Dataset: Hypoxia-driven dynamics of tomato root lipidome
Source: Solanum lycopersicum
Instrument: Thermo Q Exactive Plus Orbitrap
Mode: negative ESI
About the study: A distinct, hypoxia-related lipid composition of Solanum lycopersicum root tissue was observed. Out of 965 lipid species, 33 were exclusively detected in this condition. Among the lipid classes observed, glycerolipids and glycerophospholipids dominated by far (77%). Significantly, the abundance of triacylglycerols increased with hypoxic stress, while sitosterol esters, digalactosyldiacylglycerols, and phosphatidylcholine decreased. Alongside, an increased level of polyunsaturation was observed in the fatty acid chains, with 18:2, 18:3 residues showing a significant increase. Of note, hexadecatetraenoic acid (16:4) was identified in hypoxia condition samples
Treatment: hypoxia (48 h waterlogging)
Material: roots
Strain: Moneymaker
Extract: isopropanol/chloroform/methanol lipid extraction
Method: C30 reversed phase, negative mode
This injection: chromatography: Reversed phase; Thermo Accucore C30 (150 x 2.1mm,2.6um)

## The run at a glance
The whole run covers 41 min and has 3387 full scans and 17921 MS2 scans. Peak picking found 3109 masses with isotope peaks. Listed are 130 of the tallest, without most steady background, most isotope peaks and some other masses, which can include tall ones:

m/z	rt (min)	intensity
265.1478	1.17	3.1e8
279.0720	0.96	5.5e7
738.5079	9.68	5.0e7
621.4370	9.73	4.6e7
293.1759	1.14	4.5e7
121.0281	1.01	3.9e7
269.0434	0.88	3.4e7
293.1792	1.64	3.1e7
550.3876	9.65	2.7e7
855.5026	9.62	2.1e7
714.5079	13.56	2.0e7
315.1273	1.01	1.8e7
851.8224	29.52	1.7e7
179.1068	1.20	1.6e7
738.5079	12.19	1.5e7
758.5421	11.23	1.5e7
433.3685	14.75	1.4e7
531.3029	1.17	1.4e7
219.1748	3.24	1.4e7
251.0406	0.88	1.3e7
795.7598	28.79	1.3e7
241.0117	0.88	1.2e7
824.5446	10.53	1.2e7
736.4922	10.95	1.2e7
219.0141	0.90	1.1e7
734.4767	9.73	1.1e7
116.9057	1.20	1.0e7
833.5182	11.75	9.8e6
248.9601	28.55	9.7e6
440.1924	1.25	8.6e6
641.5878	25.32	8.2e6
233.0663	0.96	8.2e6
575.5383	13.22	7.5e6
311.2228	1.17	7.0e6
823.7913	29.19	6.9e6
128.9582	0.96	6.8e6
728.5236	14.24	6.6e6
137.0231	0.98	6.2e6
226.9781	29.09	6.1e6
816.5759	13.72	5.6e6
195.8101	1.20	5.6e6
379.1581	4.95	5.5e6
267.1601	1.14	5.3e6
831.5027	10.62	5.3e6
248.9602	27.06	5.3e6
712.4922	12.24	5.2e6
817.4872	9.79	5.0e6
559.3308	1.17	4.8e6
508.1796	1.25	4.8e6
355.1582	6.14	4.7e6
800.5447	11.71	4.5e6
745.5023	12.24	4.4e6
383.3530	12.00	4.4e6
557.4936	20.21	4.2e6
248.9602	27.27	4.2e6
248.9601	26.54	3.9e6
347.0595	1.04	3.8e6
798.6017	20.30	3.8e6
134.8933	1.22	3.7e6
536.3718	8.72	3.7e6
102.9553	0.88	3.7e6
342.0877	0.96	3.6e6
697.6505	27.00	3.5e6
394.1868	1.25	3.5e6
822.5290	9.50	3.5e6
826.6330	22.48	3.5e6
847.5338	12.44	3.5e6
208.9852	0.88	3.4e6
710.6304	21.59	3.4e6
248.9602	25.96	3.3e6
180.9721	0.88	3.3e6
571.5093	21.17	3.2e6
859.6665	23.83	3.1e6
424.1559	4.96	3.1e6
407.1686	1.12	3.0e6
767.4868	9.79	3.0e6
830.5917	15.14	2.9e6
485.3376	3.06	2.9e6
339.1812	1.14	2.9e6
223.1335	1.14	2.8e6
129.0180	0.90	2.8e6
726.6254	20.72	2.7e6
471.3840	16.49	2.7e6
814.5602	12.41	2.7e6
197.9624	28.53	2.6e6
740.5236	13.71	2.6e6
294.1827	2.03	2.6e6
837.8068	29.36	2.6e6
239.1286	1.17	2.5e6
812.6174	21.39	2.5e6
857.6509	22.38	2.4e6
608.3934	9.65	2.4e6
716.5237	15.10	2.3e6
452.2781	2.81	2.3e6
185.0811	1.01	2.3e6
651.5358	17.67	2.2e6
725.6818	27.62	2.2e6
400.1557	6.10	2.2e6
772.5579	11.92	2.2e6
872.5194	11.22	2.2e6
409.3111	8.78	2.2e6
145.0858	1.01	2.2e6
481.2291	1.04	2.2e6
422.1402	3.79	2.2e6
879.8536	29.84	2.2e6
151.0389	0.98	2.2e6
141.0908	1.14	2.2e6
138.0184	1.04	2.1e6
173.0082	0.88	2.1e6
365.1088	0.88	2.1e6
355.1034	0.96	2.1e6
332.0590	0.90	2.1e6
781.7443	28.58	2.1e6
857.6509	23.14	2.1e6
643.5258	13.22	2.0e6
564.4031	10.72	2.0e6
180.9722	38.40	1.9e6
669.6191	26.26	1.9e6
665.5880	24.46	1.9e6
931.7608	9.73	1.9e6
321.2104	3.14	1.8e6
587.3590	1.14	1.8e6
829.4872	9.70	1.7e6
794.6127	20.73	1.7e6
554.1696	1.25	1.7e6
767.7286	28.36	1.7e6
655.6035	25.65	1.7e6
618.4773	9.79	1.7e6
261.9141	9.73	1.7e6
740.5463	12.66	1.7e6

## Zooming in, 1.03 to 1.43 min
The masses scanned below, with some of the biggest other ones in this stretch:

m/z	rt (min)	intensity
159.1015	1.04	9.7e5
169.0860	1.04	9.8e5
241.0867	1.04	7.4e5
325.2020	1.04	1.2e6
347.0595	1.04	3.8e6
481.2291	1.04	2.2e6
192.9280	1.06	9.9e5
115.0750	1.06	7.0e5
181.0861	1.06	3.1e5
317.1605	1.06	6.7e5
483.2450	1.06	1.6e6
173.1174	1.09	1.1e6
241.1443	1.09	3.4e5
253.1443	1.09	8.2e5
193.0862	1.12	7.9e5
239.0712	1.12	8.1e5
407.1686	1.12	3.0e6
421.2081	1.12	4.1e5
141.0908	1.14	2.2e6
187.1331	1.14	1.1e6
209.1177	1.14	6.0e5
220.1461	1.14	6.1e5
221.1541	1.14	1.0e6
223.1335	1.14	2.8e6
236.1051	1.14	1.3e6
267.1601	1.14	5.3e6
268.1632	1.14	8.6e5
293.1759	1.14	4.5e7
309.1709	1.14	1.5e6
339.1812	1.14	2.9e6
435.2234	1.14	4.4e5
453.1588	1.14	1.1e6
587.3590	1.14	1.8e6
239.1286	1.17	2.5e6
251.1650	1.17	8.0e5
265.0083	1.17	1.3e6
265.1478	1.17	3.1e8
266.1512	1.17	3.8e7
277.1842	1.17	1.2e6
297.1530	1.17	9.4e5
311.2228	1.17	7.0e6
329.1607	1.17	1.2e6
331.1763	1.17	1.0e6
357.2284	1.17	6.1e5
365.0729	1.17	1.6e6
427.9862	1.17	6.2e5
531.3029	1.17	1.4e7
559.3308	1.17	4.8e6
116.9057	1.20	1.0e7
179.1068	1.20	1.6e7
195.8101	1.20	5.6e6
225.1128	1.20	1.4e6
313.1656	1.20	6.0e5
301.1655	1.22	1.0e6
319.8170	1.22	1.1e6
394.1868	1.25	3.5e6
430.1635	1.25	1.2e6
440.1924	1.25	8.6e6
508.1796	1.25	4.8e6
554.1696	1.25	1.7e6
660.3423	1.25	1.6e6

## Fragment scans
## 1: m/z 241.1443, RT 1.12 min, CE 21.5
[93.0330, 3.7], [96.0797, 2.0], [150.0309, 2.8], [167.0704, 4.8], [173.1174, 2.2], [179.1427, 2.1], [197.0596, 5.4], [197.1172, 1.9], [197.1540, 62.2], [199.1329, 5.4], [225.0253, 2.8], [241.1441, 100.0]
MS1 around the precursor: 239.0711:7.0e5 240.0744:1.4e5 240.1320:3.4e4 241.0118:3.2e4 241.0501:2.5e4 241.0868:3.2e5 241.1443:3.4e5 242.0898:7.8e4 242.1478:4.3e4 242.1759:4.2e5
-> Mass differences fit CO2 to 197.1540. Best ion formula, uncertain: C13H21O4-. The spectrum may be mixed.

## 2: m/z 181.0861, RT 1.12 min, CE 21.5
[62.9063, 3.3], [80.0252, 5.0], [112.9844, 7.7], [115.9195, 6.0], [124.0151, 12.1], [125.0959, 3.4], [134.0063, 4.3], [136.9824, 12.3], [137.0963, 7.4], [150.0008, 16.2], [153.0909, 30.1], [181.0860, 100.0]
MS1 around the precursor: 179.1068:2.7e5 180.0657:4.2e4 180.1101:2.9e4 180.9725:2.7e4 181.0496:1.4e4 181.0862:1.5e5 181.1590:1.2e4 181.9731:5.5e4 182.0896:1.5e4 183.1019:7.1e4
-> Mass differences fit CO to 153.0909, CO2 to 137.0963. Formula: undetermined. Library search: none.

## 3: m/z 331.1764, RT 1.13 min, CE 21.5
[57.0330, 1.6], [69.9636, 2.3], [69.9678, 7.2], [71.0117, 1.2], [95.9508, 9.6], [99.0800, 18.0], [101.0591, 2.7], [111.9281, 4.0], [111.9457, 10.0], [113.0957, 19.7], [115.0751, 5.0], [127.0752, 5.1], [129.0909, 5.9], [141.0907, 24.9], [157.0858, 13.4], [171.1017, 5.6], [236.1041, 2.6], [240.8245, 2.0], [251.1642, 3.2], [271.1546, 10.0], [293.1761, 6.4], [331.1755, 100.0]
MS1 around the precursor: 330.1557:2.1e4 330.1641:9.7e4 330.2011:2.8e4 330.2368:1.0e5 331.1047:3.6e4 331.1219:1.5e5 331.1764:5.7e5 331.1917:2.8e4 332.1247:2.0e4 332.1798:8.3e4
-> Mass differences fit C2H4O2 to 271.1546. Best ion formula, uncertain: C16H27O7-. Another ion of the same compound would help confirm this.

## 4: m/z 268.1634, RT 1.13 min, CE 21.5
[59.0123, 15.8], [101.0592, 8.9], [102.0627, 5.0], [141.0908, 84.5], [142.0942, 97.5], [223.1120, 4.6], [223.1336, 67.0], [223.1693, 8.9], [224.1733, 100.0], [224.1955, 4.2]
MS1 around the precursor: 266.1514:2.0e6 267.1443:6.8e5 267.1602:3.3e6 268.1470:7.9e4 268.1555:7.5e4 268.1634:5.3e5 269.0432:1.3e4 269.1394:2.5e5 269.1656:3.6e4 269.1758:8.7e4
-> Mass differences fit CO2 to 224.1733. Ion formula C15H23O4-; adduct and structure open. What was isolated is the M+1 isotope of that ion.

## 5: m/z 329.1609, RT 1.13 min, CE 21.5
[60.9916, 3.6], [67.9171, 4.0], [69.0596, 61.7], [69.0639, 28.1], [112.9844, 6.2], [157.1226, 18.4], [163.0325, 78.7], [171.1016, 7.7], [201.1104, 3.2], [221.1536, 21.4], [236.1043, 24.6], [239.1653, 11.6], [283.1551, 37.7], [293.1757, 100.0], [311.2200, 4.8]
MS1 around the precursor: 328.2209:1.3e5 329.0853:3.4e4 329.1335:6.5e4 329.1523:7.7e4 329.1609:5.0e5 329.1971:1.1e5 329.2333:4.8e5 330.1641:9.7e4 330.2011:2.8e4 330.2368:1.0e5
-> Mass differences fit CH2O2 to 283.1551. Best ion formula, uncertain: C16H25O7-. The spectrum may be mixed.

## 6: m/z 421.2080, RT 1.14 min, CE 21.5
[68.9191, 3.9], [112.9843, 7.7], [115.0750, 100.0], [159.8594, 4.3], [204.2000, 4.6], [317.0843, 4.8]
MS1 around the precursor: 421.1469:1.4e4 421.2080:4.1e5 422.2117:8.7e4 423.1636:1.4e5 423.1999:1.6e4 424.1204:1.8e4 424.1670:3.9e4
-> Best ion formula, uncertain: C19H33O10-.

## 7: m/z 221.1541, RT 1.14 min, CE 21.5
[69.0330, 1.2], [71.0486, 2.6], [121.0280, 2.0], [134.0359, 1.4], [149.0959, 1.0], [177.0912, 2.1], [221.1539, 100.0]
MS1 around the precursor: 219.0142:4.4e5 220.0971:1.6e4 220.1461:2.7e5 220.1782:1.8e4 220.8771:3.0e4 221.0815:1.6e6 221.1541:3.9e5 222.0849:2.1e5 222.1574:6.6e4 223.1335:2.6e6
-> Best ion formula, uncertain: C14H21O2-. A better scan would help confirm this. The spectrum may be mixed.

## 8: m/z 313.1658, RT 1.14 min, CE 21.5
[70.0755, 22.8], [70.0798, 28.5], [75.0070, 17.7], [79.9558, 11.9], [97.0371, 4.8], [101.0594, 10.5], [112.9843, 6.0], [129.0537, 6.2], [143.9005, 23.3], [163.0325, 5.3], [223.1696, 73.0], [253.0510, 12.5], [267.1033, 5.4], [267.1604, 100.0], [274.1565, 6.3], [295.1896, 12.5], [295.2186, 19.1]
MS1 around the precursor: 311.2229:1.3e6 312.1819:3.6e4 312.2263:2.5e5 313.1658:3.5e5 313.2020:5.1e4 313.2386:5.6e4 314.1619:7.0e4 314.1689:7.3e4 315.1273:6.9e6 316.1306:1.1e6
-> Mass differences fit CH2O2 to 267.1604. Best ion formula, uncertain: C16H25O6-.

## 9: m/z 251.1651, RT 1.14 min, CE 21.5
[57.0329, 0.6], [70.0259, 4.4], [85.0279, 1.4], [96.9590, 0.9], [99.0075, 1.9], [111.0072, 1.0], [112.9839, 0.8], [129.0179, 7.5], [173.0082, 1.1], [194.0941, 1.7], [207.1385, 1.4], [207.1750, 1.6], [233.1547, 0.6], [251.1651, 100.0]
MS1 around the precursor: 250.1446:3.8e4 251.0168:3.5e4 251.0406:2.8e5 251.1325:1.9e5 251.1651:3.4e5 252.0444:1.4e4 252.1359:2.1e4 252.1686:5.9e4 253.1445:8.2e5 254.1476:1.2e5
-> Ion formula C15H23O3-; adduct and structure open. The spectrum may be mixed.

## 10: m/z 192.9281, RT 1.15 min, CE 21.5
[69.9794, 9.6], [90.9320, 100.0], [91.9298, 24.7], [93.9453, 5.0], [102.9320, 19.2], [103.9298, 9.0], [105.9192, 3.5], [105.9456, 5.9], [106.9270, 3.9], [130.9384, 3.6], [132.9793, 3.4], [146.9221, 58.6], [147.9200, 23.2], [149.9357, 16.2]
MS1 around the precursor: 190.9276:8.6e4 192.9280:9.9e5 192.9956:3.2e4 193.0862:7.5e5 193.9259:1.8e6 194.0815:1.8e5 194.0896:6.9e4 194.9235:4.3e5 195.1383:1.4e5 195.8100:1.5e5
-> Reads as inorganic or metal-containing ion.

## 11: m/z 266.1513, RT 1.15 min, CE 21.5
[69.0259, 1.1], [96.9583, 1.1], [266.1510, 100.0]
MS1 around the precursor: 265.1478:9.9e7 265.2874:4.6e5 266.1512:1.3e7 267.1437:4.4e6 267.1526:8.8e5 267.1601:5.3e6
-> Ion formula C12H25O4S-; adduct and structure open. What was isolated is the M+1 isotope of that ion.

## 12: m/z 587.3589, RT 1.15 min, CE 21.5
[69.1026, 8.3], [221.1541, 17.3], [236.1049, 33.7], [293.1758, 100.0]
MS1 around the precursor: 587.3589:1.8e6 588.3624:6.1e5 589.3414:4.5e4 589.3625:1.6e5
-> Best ion formula, uncertain: C34H51O8-.

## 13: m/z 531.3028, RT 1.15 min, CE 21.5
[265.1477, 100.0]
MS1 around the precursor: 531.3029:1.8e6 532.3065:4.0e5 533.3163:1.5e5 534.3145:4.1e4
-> Ion formula C24H51O8S2-; adduct and structure open. Another ion of the same compound would help confirm this.

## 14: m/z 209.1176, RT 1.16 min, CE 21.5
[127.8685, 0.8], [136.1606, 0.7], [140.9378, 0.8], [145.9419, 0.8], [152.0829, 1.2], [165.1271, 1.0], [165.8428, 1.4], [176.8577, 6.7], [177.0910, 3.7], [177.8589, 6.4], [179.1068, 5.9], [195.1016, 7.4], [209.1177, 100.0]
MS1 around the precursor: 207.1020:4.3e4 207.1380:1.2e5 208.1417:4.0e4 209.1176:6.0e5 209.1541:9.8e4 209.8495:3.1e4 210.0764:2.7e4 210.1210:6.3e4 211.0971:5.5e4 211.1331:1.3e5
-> Mass differences fit CH2O to 179.1068, CH4O to 177.0910, CO2 to 165.1271. Best ion formula, uncertain: C12H17O3-. A better scan would help confirm this.

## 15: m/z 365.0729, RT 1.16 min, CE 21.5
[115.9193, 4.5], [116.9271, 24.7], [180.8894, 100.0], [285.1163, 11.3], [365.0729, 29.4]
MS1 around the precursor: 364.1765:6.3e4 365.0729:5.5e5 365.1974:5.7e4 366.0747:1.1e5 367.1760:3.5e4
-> Reads as inorganic or metal-containing ion.

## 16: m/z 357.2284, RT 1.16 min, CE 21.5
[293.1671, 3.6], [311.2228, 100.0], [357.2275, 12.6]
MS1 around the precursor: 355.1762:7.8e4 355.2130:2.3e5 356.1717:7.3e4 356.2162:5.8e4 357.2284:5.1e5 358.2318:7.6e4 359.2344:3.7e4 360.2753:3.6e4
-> Ion formula C19H33O6-; adduct and structure open.

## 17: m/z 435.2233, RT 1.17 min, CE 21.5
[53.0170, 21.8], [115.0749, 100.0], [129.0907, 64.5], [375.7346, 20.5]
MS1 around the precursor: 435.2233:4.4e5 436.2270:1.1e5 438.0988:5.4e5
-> Best ion formula, uncertain: C20H35O10-. Some main peaks are unassigned, so the spectrum may be mixed.

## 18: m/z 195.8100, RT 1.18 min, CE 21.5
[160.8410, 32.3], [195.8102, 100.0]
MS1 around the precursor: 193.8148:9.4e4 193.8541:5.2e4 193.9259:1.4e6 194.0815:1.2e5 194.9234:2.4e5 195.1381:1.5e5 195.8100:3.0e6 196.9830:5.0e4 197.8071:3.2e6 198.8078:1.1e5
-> Reads as inorganic or metal-containing ion. A better scan would help confirm this.

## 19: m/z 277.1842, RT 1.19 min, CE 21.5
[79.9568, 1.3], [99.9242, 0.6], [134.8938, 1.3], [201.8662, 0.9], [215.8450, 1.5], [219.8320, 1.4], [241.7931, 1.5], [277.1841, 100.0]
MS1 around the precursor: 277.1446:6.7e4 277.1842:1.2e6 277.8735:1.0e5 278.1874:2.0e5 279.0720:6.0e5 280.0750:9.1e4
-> Best ion formula, uncertain: C14H29O3S-. A better scan would help confirm this.

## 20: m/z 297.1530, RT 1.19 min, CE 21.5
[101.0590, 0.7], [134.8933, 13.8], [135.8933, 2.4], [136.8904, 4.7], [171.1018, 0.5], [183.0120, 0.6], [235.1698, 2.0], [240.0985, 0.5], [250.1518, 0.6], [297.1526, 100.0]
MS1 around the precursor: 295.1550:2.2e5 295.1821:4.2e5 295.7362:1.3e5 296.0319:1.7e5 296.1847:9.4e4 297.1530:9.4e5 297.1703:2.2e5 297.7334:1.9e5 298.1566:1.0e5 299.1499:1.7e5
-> Ion formula C16H25O3S-; adduct and structure open. A better scan would help confirm this.

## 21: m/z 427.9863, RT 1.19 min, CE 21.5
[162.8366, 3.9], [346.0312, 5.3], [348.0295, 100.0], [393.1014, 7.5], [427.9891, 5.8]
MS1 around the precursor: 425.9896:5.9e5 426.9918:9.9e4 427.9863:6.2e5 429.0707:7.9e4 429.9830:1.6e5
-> Best formula C14H11N3O9S2 as [M-H]-; not identified further.

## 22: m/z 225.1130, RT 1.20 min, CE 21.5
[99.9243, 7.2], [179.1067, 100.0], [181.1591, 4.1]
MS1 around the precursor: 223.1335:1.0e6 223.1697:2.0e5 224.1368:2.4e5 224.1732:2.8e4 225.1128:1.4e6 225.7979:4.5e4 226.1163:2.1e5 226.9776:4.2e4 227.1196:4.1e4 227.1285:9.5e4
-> Mass differences fit CH2O2 to 179.1067. Best ion formula, uncertain: C12H17O4-.

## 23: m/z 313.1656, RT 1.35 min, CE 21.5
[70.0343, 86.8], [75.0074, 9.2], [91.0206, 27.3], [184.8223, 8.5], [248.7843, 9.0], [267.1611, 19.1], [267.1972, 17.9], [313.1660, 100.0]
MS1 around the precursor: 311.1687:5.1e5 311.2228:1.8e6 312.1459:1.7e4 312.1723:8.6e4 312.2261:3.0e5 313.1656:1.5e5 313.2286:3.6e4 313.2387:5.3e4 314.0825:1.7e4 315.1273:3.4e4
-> Best ion formula, uncertain: C16H25O6-.

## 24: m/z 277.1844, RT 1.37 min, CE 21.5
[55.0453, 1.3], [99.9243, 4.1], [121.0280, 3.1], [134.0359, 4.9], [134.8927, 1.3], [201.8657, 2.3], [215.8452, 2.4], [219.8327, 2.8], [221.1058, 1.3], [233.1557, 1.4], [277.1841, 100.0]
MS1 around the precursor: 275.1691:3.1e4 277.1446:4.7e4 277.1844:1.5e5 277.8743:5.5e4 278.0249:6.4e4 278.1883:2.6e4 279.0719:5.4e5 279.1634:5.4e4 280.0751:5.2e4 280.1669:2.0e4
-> Best ion formula, uncertain: C14H29O3S-.

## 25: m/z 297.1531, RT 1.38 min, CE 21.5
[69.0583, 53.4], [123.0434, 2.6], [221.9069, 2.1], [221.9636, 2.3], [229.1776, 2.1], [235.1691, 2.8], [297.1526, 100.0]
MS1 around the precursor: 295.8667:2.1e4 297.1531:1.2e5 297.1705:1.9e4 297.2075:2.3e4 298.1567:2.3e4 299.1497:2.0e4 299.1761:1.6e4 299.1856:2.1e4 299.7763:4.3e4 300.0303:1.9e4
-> Best ion formula, uncertain: C16H25O3S-. A better scan would help confirm this.

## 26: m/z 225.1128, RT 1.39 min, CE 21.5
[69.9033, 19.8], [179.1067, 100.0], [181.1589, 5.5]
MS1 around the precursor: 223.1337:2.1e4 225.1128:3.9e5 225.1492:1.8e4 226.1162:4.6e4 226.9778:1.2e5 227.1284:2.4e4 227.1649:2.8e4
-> Mass differences fit CH2O2 to 179.1067. Best ion formula, uncertain: C12H17O4-.

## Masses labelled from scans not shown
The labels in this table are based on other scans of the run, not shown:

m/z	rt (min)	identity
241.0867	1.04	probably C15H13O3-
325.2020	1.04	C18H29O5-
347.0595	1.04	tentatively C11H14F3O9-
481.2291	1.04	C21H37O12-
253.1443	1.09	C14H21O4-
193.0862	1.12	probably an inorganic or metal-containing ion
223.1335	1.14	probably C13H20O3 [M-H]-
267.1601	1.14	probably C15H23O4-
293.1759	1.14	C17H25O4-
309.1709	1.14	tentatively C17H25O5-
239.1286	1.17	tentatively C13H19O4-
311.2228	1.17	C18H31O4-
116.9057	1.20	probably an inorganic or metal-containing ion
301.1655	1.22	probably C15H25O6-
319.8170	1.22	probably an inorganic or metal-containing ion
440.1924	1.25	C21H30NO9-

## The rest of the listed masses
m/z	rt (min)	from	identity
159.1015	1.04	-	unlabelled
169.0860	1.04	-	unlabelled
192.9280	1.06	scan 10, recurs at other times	probably an inorganic or metal-containing ion (perhaps background, or a peak's tail)
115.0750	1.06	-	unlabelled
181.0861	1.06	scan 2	unlabelled
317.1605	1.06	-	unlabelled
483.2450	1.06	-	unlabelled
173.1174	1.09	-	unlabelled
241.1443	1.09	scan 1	tentatively C13H21O4- (the spectrum may be mixed)
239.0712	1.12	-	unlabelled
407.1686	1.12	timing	probably [M+CF3COO]- of the molecule that gives 293.1759 (C17H26O4)
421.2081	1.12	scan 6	tentatively C19H33O10-
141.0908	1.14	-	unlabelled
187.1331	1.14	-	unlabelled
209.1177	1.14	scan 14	tentatively C12H17O3-
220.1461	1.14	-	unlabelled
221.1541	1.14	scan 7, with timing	C14H21O2-, probably an in-source fragment of the molecule that gives 587.3590 (tentatively C34H51O8-)
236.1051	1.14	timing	probably an in-source fragment of the molecule that gives 587.3590 (tentatively C34H51O8-)
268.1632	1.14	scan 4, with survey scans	probably an isotope peak of 267.1601
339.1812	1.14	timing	probably [M+HCOO]- of the molecule that gives 293.1759 (C17H26O4)
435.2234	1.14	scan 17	tentatively C20H35O10- (the spectrum may be mixed)
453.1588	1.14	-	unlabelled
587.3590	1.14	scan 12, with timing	probably [2M-H]- of the molecule that gives 293.1759 (C17H26O4)
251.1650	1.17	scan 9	probably C15H23O3- (the spectrum may be mixed)
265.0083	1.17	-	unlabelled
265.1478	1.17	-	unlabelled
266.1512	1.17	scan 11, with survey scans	probably an isotope peak of 265.1478
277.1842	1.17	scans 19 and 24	tentatively C14H29O3S-
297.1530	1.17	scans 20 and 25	probably C16H25O3S-
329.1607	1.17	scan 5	tentatively C16H25O7- (the spectrum may be mixed)
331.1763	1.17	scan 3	tentatively C16H27O7-
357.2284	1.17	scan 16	C19H33O6-
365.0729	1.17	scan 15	probably an inorganic or metal-containing ion
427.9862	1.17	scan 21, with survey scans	probably an isotope peak of 425.9897, and not the ion that its scan alone suggests
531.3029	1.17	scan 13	probably C24H51O8S2-
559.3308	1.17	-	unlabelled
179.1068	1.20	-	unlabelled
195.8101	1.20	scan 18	probably an inorganic or metal-containing ion
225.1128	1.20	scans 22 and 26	tentatively C12H17O4-
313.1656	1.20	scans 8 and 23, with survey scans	probably an isotope peak of 311.1687, and not the ion that its scan alone suggests
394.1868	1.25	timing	probably [M-H]- of the molecule that gives 440.1924 (C20H29NO7)
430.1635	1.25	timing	probably [M+Cl]- of the molecule that gives 440.1924 (C20H29NO7)
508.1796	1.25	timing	probably [M+HCOO+HCOONa]- of the molecule that gives 440.1924 (C20H29NO7)
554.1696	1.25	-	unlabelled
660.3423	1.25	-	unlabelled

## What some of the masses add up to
- At 1.14 min, 4 masses probably come from one molecule, C17H26O4: 293.1759 [M-H]-, 339.1812 [M+HCOO]-, 407.1686 [M+CF3COO]- and 587.3590 [2M-H]-.
- At 1.25 min, 4 masses probably come from one molecule, C20H29NO7: 440.1924 [M+HCOO]-, 394.1868 [M-H]-, 430.1635 [M+Cl]- and 508.1796 [M+HCOO+HCOONa]-.